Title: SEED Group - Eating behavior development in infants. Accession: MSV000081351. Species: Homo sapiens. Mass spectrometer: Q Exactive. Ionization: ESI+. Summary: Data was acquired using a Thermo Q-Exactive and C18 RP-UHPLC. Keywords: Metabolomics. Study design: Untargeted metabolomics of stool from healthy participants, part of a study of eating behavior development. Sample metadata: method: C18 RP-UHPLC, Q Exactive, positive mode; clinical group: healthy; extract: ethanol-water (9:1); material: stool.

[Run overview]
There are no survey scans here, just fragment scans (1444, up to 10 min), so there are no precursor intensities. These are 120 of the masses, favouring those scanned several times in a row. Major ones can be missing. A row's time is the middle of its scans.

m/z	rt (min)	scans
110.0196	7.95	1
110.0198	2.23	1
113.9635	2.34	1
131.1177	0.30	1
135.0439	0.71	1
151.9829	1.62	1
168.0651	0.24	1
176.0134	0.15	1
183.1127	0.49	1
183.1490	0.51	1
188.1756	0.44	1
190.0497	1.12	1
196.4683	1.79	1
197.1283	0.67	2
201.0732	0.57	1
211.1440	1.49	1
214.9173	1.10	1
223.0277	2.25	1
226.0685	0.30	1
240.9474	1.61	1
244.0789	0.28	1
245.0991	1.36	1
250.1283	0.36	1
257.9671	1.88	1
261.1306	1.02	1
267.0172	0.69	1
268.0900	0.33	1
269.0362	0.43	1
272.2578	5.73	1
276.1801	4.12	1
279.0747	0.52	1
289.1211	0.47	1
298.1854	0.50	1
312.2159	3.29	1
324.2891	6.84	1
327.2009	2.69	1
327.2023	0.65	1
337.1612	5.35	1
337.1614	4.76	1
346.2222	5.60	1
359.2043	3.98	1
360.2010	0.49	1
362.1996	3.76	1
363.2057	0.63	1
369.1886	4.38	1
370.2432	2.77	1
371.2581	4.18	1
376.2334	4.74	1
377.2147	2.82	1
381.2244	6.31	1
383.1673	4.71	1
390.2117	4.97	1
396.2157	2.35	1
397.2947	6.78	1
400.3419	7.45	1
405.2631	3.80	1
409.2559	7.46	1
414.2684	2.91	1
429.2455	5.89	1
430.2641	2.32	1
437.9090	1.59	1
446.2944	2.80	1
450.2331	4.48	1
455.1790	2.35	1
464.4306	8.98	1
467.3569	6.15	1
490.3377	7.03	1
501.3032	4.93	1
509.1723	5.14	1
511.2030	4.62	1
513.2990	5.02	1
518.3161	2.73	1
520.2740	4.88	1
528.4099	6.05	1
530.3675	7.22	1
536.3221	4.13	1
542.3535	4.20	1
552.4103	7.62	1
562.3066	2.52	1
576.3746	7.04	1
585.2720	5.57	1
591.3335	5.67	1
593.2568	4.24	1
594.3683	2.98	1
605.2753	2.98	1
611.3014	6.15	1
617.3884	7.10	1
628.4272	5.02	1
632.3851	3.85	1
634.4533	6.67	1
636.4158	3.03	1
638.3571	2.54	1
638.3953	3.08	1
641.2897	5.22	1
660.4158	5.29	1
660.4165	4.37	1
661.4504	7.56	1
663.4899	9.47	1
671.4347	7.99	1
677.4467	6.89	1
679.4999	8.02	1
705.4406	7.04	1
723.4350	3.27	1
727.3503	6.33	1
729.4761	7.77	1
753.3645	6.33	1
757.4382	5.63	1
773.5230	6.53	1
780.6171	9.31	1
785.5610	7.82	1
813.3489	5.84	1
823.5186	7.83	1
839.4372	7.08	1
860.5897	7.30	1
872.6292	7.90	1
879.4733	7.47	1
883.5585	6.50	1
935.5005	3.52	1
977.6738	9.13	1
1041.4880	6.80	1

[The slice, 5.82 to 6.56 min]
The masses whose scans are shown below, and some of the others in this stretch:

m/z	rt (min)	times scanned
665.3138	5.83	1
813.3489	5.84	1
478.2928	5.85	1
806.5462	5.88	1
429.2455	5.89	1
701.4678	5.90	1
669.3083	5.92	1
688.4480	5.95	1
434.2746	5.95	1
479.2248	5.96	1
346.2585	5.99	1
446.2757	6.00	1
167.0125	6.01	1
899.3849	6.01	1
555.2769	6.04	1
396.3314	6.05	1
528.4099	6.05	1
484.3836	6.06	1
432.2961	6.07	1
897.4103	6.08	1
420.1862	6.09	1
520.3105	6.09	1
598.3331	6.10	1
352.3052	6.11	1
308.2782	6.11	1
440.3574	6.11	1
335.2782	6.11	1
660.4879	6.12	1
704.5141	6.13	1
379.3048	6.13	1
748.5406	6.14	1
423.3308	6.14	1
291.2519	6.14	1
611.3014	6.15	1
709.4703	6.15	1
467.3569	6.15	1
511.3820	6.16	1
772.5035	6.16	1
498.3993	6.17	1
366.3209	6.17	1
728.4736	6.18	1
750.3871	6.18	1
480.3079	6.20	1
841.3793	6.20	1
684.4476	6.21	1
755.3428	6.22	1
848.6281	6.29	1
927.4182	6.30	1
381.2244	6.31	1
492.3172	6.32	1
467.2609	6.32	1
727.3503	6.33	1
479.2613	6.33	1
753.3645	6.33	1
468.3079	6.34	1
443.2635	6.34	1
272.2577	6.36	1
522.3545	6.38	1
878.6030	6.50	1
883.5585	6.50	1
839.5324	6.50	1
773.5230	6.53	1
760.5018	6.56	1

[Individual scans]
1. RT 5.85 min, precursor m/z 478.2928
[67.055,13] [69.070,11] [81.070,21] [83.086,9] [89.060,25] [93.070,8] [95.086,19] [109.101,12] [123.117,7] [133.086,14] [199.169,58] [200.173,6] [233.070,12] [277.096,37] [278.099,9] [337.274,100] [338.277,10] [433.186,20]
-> Level 3: LPE 18:2 | C23H44NO7P | [M+H]+.
Peak formulas, by exact mass:
- 337.274 C21H37O3+ loss of C2H8NO4P
- 199.169 C12H23O2+
- 123.117 C9H15+
- 109.101 C8H13+
- 95.086 C7H11+
- 93.070 C7H9+
- 89.060 C4H9O2+
- 83.086 C6H11+
- 81.070 C6H9+
- 69.070 C5H9+
- 67.055 C5H7+

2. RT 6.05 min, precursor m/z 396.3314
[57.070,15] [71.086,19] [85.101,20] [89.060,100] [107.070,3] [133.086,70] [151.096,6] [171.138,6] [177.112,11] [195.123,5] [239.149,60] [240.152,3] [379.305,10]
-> Tentatively 2-[2-[2-[2-(2-decoxyethoxy)ethoxy]ethoxy]ethoxy]ethanol, CCCCCCCCCCOCCOCCOCCOCCOCCO or a related isomer (C20H42O6, [M+NH4]+).
Peak formulas, by exact mass:
- 379.305 C20H43O6+ loss of NH3
- 239.149 C10H23O6+ loss of C10H23N
- 195.123 C8H19O5+
- 177.112 C8H17O4+
- 171.138 C10H19O2+
- 151.096 C6H15O4+
- 89.060 C4H9O2+
- 85.101 C6H13+
- 71.086 C5H11+
- 57.070 C4H9+

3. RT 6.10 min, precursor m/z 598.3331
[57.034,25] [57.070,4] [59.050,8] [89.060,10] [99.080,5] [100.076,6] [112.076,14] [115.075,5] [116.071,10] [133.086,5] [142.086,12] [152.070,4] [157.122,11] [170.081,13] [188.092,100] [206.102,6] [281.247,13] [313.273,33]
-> Fragments with one fitting formula: 170.081 C8H12NO3+, 157.122 C9H17O2+, 142.086 C7H12NO2+, 116.071 C5H10NO2+, 112.076 C6H10NO+, 100.076 C5H10NO+, 89.060 C4H9O2+, 59.050 C3H7O+, 57.034 C3H5O+. Tentative formulas, best first: C27H53NO11P+ 0.30. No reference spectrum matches.

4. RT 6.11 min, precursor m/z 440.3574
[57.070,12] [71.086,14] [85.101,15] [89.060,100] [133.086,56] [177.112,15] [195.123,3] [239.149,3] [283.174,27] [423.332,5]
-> Tentatively CCCCCCCCCCOCCOCCOCCOCCOCCOCCO or a related isomer (C22H46O7, [M+NH4]+). Likely class: Organooxygen compounds.
Peak formulas, by exact mass:
- 423.332 C22H47O7+ loss of NH3
- 283.174 C12H27O7+ loss of C10H23N
- 177.112 C8H17O4+
- 89.060 C4H9O2+
- 85.101 C6H13+
- 71.086 C5H11+
- 57.070 C4H9+

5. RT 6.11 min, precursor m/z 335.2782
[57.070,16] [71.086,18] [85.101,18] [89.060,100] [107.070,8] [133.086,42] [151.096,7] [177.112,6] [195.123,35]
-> Tentatively 2-[2-[2-(2-decoxyethoxy)ethoxy]ethoxy]ethanol, CCCCCCCCCCOCCOCCOCCOCCO or a related isomer (C18H38O5, [M+H]+).
Peak formulas, by exact mass:
- 195.123 C8H19O5+ loss of C10H20
- 151.096 C6H15O4+ loss of C12H24O
- 107.070 C4H11O3+
- 85.101 C6H13+
- 71.086 C5H11+
- 57.070 C4H9+

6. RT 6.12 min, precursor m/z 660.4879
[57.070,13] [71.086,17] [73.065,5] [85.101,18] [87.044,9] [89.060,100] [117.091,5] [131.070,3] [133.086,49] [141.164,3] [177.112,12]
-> Tentatively CCCCCCCCCCOCCOCCOCCOCCOCCOCCOCCOCCOCCOCCOCCO or a related isomer (C32H66O12, [M+NH4]+). Likely class: Organooxygen compounds.
Peak formulas, by exact mass:
- 177.112 C8H17O4+
- 117.091 C6H13O2+
- 89.060 C4H9O2+
- 87.044 C4H7O2+
- 85.101 C6H13+
- 73.065 C4H9O+
- 71.086 C5H11+
- 57.070 C4H9+

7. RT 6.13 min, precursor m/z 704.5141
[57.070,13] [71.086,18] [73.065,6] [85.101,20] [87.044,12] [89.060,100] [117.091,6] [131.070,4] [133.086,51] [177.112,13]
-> Tentatively CCCCCCCCCCOCCOCCOCCOCCOCCOCCOCCOCCOCCOCCOCCOCCO or a related isomer (C34H70O13, [M+NH4]+).
Peak formulas, by exact mass:
- 177.112 C8H17O4+
- 117.091 C6H13O2+
- 89.060 C4H9O2+
- 87.044 C4H7O2+
- 85.101 C6H13+
- 73.065 C4H9O+
- 71.086 C5H11+
- 57.070 C4H9+

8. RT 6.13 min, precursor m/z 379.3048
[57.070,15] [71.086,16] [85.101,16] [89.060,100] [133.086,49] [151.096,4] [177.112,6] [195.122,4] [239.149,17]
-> Appears at about the same time as scan 2, and the two masses fit one molecule, C20H42O6, as [M+NH4]+ there and [M+H]+ here. That would make the ion C20H43O6+.
Peak formulas, by exact mass:
- 239.149 C10H23O6+ loss of C10H20
- 195.122 C8H19O5+ loss of C12H24O
- 177.112 C8H17O4+
- 151.096 C6H15O4+
- 89.060 C4H9O2+
- 85.101 C6H13+
- 71.086 C5H11+
- 57.070 C4H9+

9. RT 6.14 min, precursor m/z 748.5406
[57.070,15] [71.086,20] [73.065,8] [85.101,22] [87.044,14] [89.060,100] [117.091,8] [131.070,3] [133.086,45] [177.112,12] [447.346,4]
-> Tentatively CCCCCCCCCCOCCOCCOCCOCCOCCOCCOCCOCCOCCOCCOCCOCCOCCO or a related isomer (C36H74O14, [M+NH4]+).
Peak formulas, by exact mass:
- 177.112 C8H17O4+
- 117.091 C6H13O2+
- 89.060 C4H9O2+
- 87.044 C4H7O2+
- 85.101 C6H13+
- 73.065 C4H9O+
- 71.086 C5H11+
- 57.070 C4H9+

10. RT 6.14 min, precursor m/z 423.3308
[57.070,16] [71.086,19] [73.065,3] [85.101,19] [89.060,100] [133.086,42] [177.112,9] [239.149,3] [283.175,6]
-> Comes out with scan 4, and together they fit one molecule, C22H46O7, as [M+NH4]+ there and [M+H]+ here. Tentatively CCCCCCCCCCOCCOCCOCCOCCOCCOCCO or a related isomer (C22H46O7, [M+H]+). Likely class: Organooxygen compounds.
Peak formulas, by exact mass:
- 283.175 C12H27O7+ loss of C10H20
- 177.112 C8H17O4+
- 89.060 C4H9O2+
- 85.101 C6H13+
- 71.086 C5H11+
- 57.070 C4H9+

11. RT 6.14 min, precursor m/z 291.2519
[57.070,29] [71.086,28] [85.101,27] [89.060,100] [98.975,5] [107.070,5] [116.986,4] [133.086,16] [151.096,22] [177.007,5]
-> Tentatively 2-[2-(2-decoxyethoxy)ethoxy]ethanol, CCCCCCCCCCOCCOCCOCCO or a related isomer (C16H34O4, [M+H]+). Likely class: Organooxygen compounds.
Peak formulas, by exact mass:
- 151.096 C6H15O4+ loss of C10H20
- 107.070 C4H11O3+ loss of C12H24O
- 85.101 C6H13+
- 71.086 C5H11+
- 57.070 C4H9+

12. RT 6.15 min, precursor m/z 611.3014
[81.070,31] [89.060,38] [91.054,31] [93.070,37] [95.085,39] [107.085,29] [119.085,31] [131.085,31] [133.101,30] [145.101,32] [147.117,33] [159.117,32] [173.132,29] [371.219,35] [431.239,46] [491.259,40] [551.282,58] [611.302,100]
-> Neutral losses: C2H4O2 to 551.282, C6H12O6 to 431.239. Fragments with one fitting formula: 173.132 C13H17+, 159.117 C12H15+, 147.117 C11H15+, 145.101 C11H13+, 131.085 C10H11+, 119.085 C9H11+, 107.085 C8H11+, 95.085 C7H11+, 93.070 C7H9+, 91.054 C7H7+, 89.060 C4H9O2+, 81.070 C6H9+. Tentative formulas, best first: C26H47N2O14+ 0.21. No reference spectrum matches.

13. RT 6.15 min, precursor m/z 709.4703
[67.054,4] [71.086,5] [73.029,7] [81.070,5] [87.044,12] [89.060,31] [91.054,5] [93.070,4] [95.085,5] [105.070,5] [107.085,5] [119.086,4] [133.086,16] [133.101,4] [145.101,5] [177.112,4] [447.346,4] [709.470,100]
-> Elutes with scan 7, and together they fit one molecule, C34H70O13, as [M+NH4]+ there and [M+Na]+ here. The ion is then C34H70NaO13+.
Peak formulas, by exact mass:
- 709.470 C34H70NaO13+ precursor
- 177.112 C8H17O4+
- 145.101 C11H13+
- 119.086 C9H11+
- 107.085 C8H11+
- 105.070 C8H9+
- 95.085 C7H11+
- 93.070 C7H9+
- 91.054 C7H7+
- 89.060 C4H9O2+
- 87.044 C4H7O2+
- 81.070 C6H9+
- 73.029 C3H5O2+
- 71.086 C5H11+
- 67.054 C5H7+

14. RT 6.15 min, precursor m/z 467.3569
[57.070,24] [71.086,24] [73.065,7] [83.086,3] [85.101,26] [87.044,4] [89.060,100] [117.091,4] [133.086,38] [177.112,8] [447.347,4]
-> Tentatively CCCCCCCCCCOCCOCCOCCOCCOCCOCCOCCO or a related isomer (C24H50O8, [M+H]+).
Peak formulas, by exact mass:
- 177.112 C8H17O4+
- 117.091 C6H13O2+
- 89.060 C4H9O2+
- 85.101 C6H13+
- 73.065 C4H9O+
- 71.086 C5H11+
- 57.070 C4H9+

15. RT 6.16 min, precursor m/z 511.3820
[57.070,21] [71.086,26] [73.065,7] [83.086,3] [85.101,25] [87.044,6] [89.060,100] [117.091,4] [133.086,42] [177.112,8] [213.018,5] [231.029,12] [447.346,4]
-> Tentatively CCCCCCCCCCOCCOCCOCCOCCOCCOCCOCCOCCO or a related isomer (C26H54O9, [M+H]+). Likely class: Organooxygen compounds.
Peak formulas, by exact mass:
- 177.112 C8H17O4+
- 117.091 C6H13O2+
- 89.060 C4H9O2+
- 87.044 C4H7O2+
- 85.101 C6H13+
- 73.065 C4H9O+
- 71.086 C5H11+
- 57.070 C4H9+

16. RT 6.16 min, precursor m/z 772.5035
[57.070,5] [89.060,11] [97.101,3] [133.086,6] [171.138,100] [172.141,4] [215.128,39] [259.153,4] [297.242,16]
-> Fragments with one fitting formula: 171.138 C10H19O2+, 89.060 C4H9O2+. No formula scored well. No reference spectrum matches.

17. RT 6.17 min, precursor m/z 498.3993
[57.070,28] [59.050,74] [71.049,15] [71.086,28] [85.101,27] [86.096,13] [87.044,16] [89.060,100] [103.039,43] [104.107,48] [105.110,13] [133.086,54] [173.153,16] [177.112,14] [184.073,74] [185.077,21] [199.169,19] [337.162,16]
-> Fragments with one fitting formula: 104.107 C5H14NO+, 103.039 C4H7O3+, 89.060 C4H9O2+, 87.044 C4H7O2+, 86.096 C5H12N+, 85.101 C6H13+, 71.086 C5H11+, 71.049 C4H7O+, 59.050 C3H7O+, 57.070 C4H9+. No formula scored well. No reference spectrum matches.

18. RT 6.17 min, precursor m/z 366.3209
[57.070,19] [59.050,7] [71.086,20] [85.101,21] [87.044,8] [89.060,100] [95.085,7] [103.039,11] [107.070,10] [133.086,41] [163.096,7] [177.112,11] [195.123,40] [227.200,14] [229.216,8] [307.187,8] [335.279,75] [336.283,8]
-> Ion C19H44NO5+, likely [M+NH4]+ of C19H40O5; structure open.
Peak formulas, by exact mass:
- 335.279 C18H39O5+ loss of CH5N
- 195.123 C8H19O5+ loss of C11H25N
- 163.096 C7H15O4+
- 107.070 C4H11O3+
- 103.039 C4H7O3+
- 95.085 C7H11+
- 87.044 C4H7O2+
- 85.101 C6H13+
- 71.086 C5H11+
- 59.050 C3H7O+
- 57.070 C4H9+
Structure candidates for C19H40O5 [M+NH4]+, most likely first:
- 12% 2-[2-[2-(2-undecoxyethoxy)ethoxy]ethoxy]ethanol, CCCCCCCCCCCOCCOCCOCCOCCO
- 88% other

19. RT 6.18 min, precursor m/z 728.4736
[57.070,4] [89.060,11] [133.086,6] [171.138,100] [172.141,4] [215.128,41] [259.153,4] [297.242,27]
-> Fragments with one fitting formula: 171.138 C10H19O2+, 89.060 C4H9O2+. Tentative formulas, best first: C42H66NO9+ 0.43. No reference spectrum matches.

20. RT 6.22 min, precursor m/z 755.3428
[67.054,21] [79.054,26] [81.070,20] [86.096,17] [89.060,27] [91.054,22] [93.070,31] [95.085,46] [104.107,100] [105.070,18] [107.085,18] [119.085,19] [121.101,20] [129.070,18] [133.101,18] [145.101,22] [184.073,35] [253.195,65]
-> Level 4: C32H55N2O18+.
Peak formulas, by exact mass:
- 253.195 C19H25+
- 145.101 C11H13+
- 129.070 C10H9+
- 121.101 C9H13+
- 119.085 C9H11+
- 107.085 C8H11+
- 105.070 C8H9+
- 104.107 C5H14NO+
- 95.085 C7H11+
- 93.070 C7H9+
- 91.054 C7H7+
- 89.060 C4H9O2+
- 86.096 C5H12N+
- 81.070 C6H9+
- 79.054 C6H7+
- 67.054 C5H7+

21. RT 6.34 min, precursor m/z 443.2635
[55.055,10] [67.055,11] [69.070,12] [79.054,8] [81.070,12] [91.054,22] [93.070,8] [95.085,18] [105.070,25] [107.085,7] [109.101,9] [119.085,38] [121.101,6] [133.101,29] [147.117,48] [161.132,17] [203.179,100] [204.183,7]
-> Ion C23H39O8+, likely [M+H]+ of C23H38O8; structure open.
Peak formulas, by exact mass:
- 203.179 C15H23+
- 161.132 C12H17+
- 147.117 C11H15+
- 121.101 C9H13+
- 119.085 C9H11+
- 109.101 C8H13+
- 107.085 C8H11+
- 105.070 C8H9+
- 95.085 C7H11+
- 93.070 C7H9+
- 91.054 C7H7+
- 81.070 C6H9+
- 79.054 C6H7+
- 69.070 C5H9+
- 67.055 C5H7+
- 55.055 C4H7+
Structure candidates for C23H38O8 [M+H]+, most likely first:
- 20% Cochliobolin E, CC(=O)OCC1C2C(COC3OC(CO)C(O)C(O)C3O)=C(C)C1(C)CCC2C(C)C
- 80% other

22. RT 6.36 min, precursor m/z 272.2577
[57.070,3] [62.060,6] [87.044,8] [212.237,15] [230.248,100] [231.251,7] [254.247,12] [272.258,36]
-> Tentatively N-dodecyl-N-(2-hydroxyethyl)acetamide, CCCCCCCCCCCCN(CCO)C(C)=O or a related isomer (C16H33NO2, [M+H]+). Likely class: Carboxylic acids and derivatives.
Peak formulas, by exact mass:
- 272.258 C16H34NO2+ precursor
- 254.247 C16H32NO+ loss of H2O
- 230.248 C14H32NO+ loss of C2H2O
- 212.237 C14H30N+ loss of C2H4O2
- 87.044 C4H7O2+ loss of C12H27N
- 62.060 C2H8NO+

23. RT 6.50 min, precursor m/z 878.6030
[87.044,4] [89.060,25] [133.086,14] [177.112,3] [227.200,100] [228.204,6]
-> Likely CCCCCCCCCCCC(=O)OCCOCCOCCOCCOCCOCCOCCOCCOCCOCCOCCOCCOCCOCCOCCO or a close isomer (C42H84O17, [M+NH4]+).
Peak formulas, by exact mass:
- 227.200 C14H27O2+
- 89.060 C4H9O2+
- 87.044 C4H7O2+

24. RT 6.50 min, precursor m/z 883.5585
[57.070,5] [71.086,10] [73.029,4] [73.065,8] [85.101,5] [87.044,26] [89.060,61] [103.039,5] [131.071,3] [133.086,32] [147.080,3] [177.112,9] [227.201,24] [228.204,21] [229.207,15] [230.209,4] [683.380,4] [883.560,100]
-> Elutes with scan 23, and the two masses fit one molecule, C42H84O17, as [M+NH4]+ there and [M+Na]+ here. Tentatively CCCCCCCCCCCC(=O)OCCOCCOCCOCCOCCOCCOCCOCCOCCOCCOCCOCCOCCOCCOCCO or a related isomer (C42H84O17, [M+Na]+).
Peak formulas, by exact mass:
- 883.560 C42H84NaO17+ precursor
- 683.380 C30H60NaO15+
- 227.201 C14H27O2+
- 177.112 C8H17O4+
- 147.080 C10H11O+
- 131.071 C6H11O3+
- 103.039 C4H7O3+
- 89.060 C4H9O2+
- 87.044 C4H7O2+
- 85.101 C6H13+
- 73.065 C4H9O+
- 73.029 C3H5O2+
- 71.086 C5H11+
- 57.070 C4H9+

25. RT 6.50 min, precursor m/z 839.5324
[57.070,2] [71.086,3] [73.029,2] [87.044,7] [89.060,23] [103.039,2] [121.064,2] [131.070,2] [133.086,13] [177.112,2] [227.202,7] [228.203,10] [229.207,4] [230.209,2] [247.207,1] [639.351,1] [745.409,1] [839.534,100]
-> Ion formula probably C40H80NaO16+.
Peak formulas, by exact mass:
- 839.534 C40H80NaO16+ precursor
- 177.112 C8H17O4+
- 131.070 C6H11O3+
- 121.064 C8H9O+
- 103.039 C4H7O3+
- 89.060 C4H9O2+
- 87.044 C4H7O2+
- 73.029 C3H5O2+
- 71.086 C5H11+
- 57.070 C4H9+
Structure candidates for C40H80O16 [M+Na]+, most likely first:
- 49% CCCCCCCCCCCC(=O)OCCOCCOCCOCCOCCOCCOCCOCCOCCOCCOCCOCCOCCOCCO
- 51% other

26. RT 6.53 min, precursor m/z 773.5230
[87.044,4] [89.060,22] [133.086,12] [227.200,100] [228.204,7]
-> Likely CCCCCCCCCCCC(=O)OCCOCCOCCOCCOCCOCCOCCOCCOCCOCCOCCOCCOCCO or a close isomer (C38H76O15, [M+H]+).
Peak formulas, by exact mass:
- 227.200 C14H27O2+
- 89.060 C4H9O2+
- 87.044 C4H7O2+

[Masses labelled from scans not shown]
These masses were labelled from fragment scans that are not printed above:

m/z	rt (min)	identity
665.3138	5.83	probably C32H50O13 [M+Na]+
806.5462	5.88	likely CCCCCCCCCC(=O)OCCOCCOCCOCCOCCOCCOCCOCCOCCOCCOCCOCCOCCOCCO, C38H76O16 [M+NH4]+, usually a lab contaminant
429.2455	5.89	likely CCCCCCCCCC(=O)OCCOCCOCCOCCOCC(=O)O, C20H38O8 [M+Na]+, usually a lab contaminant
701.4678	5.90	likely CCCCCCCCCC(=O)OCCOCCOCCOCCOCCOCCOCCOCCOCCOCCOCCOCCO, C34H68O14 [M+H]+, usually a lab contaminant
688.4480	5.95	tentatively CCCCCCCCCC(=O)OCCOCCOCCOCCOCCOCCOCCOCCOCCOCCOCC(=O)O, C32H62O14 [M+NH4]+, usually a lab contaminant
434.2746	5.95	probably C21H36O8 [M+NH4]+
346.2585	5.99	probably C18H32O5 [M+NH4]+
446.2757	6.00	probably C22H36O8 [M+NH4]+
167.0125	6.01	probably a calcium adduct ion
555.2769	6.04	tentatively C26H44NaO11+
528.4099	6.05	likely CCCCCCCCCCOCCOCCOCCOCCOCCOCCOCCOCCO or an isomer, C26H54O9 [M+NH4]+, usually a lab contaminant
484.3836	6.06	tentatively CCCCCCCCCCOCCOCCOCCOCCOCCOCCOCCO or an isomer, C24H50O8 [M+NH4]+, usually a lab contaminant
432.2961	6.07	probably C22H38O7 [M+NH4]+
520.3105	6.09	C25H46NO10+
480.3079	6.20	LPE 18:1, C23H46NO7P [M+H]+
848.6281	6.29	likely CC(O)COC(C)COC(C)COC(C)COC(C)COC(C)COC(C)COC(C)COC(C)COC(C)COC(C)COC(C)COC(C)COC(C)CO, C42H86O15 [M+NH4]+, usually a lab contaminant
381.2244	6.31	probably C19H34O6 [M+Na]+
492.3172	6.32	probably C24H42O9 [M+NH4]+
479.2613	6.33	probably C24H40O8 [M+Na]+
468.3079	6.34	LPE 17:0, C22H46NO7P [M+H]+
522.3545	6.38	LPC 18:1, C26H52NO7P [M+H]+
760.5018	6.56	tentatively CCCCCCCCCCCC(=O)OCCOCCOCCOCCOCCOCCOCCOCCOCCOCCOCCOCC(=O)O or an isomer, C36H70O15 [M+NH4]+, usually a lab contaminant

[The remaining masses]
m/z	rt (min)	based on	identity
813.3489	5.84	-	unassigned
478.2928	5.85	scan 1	LPE 18:2, C23H44NO7P [M+H]+
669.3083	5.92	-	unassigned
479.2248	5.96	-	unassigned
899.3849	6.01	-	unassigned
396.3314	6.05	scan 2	tentatively 2-[2-[2-[2-(2-decoxyethoxy)ethoxy]ethoxy]ethoxy]ethanol or an isomer, C20H42O6 [M+NH4]+, usually a lab contaminant
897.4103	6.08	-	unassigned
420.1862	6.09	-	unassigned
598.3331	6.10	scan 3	unassigned
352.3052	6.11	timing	probably [M+NH4]+ of the molecule that gives 335.2782 (C18H38O5), usually a lab contaminant
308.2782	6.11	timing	probably [M+NH4]+ of the molecule that gives 291.2519 (tentatively 2-[2-(2-decoxyethoxy)ethoxy]ethanol or an isomer), usually a lab contaminant
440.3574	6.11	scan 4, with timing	probably [M+NH4]+ of the molecule that gives 423.3308 (tentatively CCCCCCCCCCOCCOCCOCCOCCOCCOCCO or an isomer), usually a lab contaminant
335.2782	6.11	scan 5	tentatively 2-[2-[2-(2-decoxyethoxy)ethoxy]ethoxy]ethanol or an isomer, C18H38O5 [M+H]+, usually a lab contaminant
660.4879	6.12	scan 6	tentatively CCCCCCCCCCOCCOCCOCCOCCOCCOCCOCCOCCOCCOCCOCCO or an isomer, C32H66O12 [M+NH4]+, usually a lab contaminant
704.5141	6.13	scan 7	tentatively CCCCCCCCCCOCCOCCOCCOCCOCCOCCOCCOCCOCCOCCOCCOCCO or an isomer, C34H70O13 [M+NH4]+, usually a lab contaminant
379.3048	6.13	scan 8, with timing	probably [M+H]+ of the molecule that gives 396.3314 (C20H42O6), usually a lab contaminant
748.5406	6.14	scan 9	tentatively CCCCCCCCCCOCCOCCOCCOCCOCCOCCOCCOCCOCCOCCOCCOCCOCCO or an isomer, C36H74O14 [M+NH4]+, usually a lab contaminant
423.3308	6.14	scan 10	tentatively CCCCCCCCCCOCCOCCOCCOCCOCCOCCO or an isomer, C22H46O7 [M+H]+, usually a lab contaminant
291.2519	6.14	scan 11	tentatively 2-[2-(2-decoxyethoxy)ethoxy]ethanol or an isomer, C16H34O4 [M+H]+, usually a lab contaminant
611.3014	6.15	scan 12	unassigned
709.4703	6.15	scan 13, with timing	probably [M+Na]+ of the molecule that gives 704.5141 (C34H70O13), usually a lab contaminant
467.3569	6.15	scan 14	tentatively CCCCCCCCCCOCCOCCOCCOCCOCCOCCOCCO or an isomer, C24H50O8 [M+H]+, usually a lab contaminant
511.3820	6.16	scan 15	tentatively CCCCCCCCCCOCCOCCOCCOCCOCCOCCOCCOCCO or an isomer, C26H54O9 [M+H]+, usually a lab contaminant
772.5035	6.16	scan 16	unassigned
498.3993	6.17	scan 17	unassigned
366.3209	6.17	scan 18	probably C19H40O5 [M+NH4]+
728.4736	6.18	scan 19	unassigned
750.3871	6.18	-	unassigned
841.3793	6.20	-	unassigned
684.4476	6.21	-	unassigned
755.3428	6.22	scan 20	C32H55N2O18+
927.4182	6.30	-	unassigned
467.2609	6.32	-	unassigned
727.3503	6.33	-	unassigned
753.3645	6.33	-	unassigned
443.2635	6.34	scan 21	probably C23H38O8 [M+H]+
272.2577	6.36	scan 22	tentatively N-dodecyl-N-(2-hydroxyethyl)acetamide or an isomer, C16H33NO2 [M+H]+, usually a lab contaminant
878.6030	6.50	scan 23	likely CCCCCCCCCCCC(=O)OCCOCCOCCOCCOCCOCCOCCOCCOCCOCCOCCOCCOCCOCCOCCO or an isomer, C42H84O17 [M+NH4]+, usually a lab contaminant
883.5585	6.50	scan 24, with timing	probably [M+Na]+ of the molecule that gives 878.6030 (C42H84O17), usually a lab contaminant
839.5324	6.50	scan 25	tentatively C40H80NaO16+
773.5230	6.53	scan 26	likely CCCCCCCCCCCC(=O)OCCOCCOCCOCCOCCOCCOCCOCCOCCOCCOCCOCCOCCO or an isomer, C38H76O15 [M+H]+, usually a lab contaminant

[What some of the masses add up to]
- At 6.05 min, 2 masses probably come from one molecule, tentatively 2-[2-[2-[2-(2-decoxyethoxy)ethoxy]ethoxy]ethoxy]ethanol or an isomer (C20H42O6), usually a lab contaminant: 396.3314 [M+NH4]+ and 379.3048 [M+H]+.
- At 6.11 min, 2 masses probably come from one molecule, tentatively 2-[2-[2-(2-decoxyethoxy)ethoxy]ethoxy]ethanol or an isomer (C18H38O5), usually a lab contaminant: 335.2782 [M+H]+ and 352.3052 [M+NH4]+.
- At 6.13 min, 2 masses probably come from one molecule, tentatively CCCCCCCCCCOCCOCCOCCOCCOCCOCCOCCOCCOCCOCCOCCOCCO or an isomer (C34H70O13), usually a lab contaminant: 704.5141 [M+NH4]+ and 709.4703 [M+Na]+.
- At 6.14 min, 2 masses probably come from one molecule, tentatively CCCCCCCCCCOCCOCCOCCOCCOCCOCCO or an isomer (C22H46O7), usually a lab contaminant: 423.3308 [M+H]+ and 440.3574 [M+NH4]+.
- At 6.14 min, 2 masses probably come from one molecule, tentatively 2-[2-(2-decoxyethoxy)ethoxy]ethanol or an isomer (C16H34O4), usually a lab contaminant: 291.2519 [M+H]+ and 308.2782 [M+NH4]+.
- At 6.50 min, 2 masses probably come from one molecule, likely CCCCCCCCCCCC(=O)OCCOCCOCCOCCOCCOCCOCCOCCOCCOCCOCCOCCOCCOCCOCCO or an isomer (C42H84O17), usually a lab contaminant: 878.6030 [M+NH4]+ and 883.5585 [M+Na]+.